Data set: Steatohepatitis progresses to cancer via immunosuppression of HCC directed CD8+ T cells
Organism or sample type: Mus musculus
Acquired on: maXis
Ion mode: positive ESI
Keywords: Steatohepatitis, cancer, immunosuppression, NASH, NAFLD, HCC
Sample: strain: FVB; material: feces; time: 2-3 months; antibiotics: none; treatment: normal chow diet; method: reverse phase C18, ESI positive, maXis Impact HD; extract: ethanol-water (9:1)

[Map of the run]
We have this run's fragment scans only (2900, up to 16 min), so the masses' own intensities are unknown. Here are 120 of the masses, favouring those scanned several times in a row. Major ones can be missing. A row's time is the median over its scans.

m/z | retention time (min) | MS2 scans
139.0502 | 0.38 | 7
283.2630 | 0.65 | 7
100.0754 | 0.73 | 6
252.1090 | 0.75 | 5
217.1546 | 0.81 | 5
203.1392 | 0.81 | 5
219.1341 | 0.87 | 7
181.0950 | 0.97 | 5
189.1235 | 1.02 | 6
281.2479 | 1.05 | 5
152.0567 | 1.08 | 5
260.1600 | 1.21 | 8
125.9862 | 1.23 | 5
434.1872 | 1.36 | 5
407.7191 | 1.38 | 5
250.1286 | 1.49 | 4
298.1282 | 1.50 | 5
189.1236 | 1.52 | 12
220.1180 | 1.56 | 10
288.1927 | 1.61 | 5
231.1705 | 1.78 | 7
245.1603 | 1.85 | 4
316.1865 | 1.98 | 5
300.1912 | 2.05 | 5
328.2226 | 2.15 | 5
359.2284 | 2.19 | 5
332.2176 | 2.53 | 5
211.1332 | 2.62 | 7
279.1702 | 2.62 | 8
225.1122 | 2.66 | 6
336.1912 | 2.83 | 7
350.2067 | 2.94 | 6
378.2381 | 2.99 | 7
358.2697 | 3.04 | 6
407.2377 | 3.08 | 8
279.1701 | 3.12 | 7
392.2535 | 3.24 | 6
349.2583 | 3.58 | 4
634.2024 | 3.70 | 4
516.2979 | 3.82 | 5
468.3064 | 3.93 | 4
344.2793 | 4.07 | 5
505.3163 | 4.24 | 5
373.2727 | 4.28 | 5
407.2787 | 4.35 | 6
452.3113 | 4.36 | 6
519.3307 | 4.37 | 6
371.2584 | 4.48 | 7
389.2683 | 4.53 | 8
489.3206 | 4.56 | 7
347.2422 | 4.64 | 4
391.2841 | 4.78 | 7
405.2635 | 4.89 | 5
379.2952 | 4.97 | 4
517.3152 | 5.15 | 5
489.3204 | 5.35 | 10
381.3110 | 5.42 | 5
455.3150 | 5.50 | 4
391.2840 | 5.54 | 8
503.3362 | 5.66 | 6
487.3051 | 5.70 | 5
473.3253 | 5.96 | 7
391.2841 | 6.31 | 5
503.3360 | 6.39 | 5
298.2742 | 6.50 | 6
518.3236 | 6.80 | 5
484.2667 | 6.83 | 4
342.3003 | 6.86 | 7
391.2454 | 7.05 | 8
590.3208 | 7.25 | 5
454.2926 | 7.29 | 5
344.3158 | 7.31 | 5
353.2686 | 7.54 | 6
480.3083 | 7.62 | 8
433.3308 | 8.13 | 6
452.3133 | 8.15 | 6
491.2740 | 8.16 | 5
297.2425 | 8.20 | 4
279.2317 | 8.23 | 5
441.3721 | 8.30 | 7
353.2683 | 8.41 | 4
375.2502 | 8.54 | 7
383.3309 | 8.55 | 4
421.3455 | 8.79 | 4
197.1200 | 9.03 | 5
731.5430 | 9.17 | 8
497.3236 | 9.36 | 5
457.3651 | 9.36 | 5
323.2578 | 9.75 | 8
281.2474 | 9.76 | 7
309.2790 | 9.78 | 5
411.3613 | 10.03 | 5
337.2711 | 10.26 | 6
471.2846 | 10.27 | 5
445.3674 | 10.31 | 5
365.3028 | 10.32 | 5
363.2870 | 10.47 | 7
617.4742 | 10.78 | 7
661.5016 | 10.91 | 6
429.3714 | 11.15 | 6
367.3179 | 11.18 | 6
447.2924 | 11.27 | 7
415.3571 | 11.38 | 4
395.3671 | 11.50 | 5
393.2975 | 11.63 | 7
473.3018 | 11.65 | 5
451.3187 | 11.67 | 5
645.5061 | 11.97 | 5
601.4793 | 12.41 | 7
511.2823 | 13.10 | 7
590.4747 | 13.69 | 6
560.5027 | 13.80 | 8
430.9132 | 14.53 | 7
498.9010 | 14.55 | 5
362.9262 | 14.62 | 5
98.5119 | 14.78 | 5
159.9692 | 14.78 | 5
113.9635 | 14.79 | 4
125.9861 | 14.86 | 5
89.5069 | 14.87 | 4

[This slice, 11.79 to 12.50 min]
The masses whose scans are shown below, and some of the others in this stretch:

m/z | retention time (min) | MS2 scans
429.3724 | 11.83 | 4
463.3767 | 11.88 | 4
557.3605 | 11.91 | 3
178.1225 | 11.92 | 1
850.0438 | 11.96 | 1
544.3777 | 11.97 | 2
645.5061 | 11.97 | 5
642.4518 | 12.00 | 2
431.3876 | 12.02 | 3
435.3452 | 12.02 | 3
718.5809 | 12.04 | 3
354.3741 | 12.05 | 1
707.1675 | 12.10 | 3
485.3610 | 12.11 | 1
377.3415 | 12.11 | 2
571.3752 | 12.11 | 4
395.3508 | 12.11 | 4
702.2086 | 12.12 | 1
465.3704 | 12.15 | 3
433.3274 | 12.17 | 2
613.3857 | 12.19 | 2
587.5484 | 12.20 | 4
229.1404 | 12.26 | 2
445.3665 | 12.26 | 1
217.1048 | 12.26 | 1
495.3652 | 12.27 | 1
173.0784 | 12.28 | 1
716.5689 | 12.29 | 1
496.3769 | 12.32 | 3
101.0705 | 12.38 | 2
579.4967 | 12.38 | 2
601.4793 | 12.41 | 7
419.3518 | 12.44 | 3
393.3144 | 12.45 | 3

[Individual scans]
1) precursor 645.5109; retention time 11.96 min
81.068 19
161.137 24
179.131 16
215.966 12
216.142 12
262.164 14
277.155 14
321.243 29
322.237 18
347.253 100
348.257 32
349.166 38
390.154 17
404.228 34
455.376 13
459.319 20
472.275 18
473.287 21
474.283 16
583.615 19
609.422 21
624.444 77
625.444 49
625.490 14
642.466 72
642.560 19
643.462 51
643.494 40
Ion formula probably C40H69O6+. A better scan would help confirm this. Some main peaks are unassigned, so the spectrum may be mixed.

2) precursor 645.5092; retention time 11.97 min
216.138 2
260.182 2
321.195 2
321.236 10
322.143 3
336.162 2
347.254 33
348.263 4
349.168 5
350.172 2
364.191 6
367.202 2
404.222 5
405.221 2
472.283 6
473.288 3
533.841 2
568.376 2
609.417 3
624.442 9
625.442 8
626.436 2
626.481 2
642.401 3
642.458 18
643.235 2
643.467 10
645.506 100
Ion formula probably C38H70NaO6+. A better scan would help confirm this.

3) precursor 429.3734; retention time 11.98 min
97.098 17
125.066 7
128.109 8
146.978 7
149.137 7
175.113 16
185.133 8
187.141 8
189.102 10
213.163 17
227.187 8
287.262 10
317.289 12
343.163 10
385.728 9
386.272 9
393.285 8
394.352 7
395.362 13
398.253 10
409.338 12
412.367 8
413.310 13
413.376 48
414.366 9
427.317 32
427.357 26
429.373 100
Ion formula probably C29H49O2+.

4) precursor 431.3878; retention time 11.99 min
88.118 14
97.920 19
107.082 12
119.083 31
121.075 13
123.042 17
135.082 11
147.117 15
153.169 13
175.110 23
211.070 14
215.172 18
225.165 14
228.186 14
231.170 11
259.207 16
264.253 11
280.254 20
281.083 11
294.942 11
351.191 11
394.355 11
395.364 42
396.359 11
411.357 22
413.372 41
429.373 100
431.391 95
Fragments with one fitting formula: 147.117 C11H15+.

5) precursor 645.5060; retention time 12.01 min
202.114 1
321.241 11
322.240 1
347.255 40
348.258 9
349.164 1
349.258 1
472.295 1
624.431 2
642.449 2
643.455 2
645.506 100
Ion formula probably C38H70NaO6+.
Possible structures for C38H70O6 [M+Na]+ (probability):
- CCCCCCCCC1OC1CCCCCCCC(=O)OCCOC(=O)CCCCCCCC1OC1CCCCCCCC: 0.16
- CCCCCCC(O)CC=CCCCCCCCC(=O)OCCOC(=O)CCCCCCCC=CCC(O)CCCCCC: 0.14
- other: 0.70
Fragment ions:
- 321.241: C18H34NaO3+
- 347.255: C20H36NaO3+
- 645.506: precursor

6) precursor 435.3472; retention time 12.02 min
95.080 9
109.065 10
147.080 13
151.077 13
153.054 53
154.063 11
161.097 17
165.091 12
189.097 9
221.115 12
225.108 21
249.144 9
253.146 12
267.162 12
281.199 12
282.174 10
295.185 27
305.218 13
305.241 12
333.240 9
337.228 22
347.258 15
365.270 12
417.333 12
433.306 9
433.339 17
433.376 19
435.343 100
Fragments with one fitting formula: 153.054 C8H9O3+, 109.065 C7H9O+.

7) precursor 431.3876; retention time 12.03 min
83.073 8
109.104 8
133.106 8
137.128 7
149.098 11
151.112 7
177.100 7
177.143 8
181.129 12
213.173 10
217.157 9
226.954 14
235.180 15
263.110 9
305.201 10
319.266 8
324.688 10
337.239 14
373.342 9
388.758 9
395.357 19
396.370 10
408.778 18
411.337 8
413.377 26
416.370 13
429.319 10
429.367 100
Ion formula probably C29H51O2+. Some main peaks are unassigned, so the spectrum may be mixed.

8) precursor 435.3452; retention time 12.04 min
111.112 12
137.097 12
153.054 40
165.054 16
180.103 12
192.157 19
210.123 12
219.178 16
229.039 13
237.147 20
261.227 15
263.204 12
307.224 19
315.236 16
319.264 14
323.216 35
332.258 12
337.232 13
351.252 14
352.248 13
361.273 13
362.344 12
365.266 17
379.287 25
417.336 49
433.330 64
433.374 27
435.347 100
Ion formula probably C27H47O4+. A better scan would help confirm this.

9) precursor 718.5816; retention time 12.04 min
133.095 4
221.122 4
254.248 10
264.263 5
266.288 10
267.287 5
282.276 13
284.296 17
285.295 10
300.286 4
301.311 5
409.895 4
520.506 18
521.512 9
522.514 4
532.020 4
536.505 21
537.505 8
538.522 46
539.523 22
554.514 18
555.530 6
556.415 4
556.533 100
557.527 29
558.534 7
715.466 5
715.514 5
The ion is C40H80NO9+. A better scan would help confirm this.

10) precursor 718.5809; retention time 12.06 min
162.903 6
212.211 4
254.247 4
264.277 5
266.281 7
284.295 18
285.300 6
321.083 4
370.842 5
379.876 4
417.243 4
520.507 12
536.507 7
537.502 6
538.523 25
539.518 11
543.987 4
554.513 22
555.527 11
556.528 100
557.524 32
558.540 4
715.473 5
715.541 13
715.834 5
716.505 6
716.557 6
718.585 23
Ion formula probably C40H80NO9+.
Fragment ions:
- 284.295: C18H38NO+
- 520.507: C34H66NO2+ loss of C6H14O7
- 537.502: C38H65O+
- 539.518: C38H67O+
- 554.513: C34H68NO4+ loss of C6H12O5
- 556.528: C34H70NO4+ loss of C6H10O5
- 718.585: precursor

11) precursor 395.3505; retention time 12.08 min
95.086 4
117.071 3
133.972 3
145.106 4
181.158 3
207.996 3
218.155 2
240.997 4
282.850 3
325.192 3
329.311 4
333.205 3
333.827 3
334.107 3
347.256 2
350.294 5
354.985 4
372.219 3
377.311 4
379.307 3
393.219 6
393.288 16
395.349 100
Fragments with one fitting formula: 117.071 C9H9+, 95.086 C7H11+.

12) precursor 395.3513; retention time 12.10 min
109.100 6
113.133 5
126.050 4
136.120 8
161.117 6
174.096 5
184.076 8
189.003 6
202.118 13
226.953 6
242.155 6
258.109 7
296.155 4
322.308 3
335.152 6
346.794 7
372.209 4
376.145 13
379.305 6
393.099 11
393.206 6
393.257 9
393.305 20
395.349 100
Fragments with one fitting formula: 161.117 C8H17O3+, 113.133 C8H17+.

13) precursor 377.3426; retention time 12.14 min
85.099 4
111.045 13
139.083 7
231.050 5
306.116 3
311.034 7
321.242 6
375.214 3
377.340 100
Ion formula probably C25H45O2+. A better scan would help confirm this.

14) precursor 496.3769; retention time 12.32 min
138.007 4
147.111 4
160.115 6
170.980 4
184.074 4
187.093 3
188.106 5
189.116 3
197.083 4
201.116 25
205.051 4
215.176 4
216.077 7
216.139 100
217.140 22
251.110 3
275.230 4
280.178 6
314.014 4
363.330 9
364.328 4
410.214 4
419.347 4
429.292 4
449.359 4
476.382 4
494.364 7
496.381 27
Ion C32H50NO3+, likely [M+H]+ of C32H49NO3; structure open. A better scan would help confirm this.
Fragment ions:
- 188.106: C12H14NO+
- 216.139: C14H18NO+
- 496.381: precursor

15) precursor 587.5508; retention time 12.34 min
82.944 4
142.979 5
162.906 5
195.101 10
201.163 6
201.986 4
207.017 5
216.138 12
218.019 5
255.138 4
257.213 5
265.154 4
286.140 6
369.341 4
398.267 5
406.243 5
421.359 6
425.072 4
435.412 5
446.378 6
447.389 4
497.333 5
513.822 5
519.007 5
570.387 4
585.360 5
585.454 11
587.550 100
Ion formula probably C36H72N2NaO2+. This ion alone may not settle the call.

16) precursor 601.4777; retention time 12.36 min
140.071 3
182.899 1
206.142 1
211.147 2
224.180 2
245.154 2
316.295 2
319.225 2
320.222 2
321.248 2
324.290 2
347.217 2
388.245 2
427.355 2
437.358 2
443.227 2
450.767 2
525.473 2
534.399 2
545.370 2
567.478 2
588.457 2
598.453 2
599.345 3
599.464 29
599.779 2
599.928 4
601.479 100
Ion formula probably C36H66NaO5+. This ion alone may not settle the call.

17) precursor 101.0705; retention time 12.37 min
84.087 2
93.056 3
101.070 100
Ion formula probably C4H9N2O+. A better scan would help confirm this.

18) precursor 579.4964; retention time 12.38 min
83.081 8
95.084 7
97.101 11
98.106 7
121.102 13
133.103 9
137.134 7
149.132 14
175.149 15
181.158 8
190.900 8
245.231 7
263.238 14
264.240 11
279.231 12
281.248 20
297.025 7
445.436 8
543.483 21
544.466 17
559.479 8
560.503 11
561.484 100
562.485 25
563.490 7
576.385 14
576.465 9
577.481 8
Ion formula probably C36H67O5+. A better scan would help confirm this.

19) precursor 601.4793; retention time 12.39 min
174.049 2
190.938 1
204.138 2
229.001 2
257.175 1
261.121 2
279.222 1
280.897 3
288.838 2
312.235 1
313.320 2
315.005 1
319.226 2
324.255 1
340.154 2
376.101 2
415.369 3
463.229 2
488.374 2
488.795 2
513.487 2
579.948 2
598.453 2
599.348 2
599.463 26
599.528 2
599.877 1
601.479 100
Ion formula probably C36H66NaO5+. This ion alone may not settle the call.

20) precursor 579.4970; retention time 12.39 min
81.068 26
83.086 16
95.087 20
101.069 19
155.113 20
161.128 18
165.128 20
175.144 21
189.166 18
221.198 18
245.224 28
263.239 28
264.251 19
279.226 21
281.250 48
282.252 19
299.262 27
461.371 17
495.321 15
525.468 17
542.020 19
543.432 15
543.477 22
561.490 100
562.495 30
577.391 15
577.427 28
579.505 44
Ion formula probably C36H67O5+. Some main peaks are unassigned, so the spectrum may be mixed.

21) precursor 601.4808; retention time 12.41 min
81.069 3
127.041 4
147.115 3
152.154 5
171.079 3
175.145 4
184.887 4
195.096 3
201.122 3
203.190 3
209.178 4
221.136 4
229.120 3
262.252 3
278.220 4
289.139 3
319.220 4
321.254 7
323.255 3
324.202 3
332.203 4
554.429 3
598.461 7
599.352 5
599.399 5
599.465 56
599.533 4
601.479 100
Ion formula probably C36H66NaO5+. This ion alone may not settle the call.

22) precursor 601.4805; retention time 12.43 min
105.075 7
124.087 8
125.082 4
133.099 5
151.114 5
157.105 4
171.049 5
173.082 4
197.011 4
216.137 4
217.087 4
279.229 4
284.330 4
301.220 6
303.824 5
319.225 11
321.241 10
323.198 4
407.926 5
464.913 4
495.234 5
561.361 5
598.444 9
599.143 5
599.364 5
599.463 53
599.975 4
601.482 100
Ion formula probably C36H66NaO5+. This ion alone may not settle the call.

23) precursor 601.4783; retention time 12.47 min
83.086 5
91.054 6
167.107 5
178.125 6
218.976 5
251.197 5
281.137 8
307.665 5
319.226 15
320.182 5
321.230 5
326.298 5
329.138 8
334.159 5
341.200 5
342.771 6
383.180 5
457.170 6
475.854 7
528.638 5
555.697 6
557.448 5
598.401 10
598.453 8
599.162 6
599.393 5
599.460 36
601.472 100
Fragments with one fitting formula: 167.107 C10H15O2+, 91.054 C7H7+, 83.086 C6H11+.

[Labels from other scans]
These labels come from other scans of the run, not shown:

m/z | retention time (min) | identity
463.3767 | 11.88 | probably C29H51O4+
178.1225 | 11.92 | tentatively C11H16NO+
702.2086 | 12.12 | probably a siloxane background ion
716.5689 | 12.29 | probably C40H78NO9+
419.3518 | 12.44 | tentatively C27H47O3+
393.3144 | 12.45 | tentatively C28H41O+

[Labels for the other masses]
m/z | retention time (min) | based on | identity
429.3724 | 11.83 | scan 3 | tentatively C29H49O2+
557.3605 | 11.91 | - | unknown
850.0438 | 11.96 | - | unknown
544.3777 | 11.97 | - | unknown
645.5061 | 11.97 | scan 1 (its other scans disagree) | tentatively C40H69O6+ (the spectrum may be mixed)
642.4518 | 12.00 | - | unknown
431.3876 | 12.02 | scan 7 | tentatively C29H51O2+ (the spectrum may be mixed)
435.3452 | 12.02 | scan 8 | tentatively C27H47O4+
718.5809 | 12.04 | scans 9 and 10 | probably C40H80NO9+
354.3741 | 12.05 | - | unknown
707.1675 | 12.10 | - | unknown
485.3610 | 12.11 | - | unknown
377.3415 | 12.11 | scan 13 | tentatively C25H45O2+
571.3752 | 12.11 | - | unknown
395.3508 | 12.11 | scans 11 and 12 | unknown
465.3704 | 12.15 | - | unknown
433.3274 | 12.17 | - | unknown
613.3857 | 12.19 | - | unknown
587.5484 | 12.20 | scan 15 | tentatively C36H72N2NaO2+
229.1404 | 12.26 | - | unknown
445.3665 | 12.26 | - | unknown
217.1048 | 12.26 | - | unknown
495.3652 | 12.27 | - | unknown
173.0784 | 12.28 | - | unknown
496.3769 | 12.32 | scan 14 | probably C32H49NO3 [M+H]+
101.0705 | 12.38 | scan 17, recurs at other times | tentatively C4H9N2O+ (perhaps background, or a peak's tail)
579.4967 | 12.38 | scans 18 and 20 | tentatively C36H67O5+
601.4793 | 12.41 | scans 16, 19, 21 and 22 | tentatively C36H66NaO5+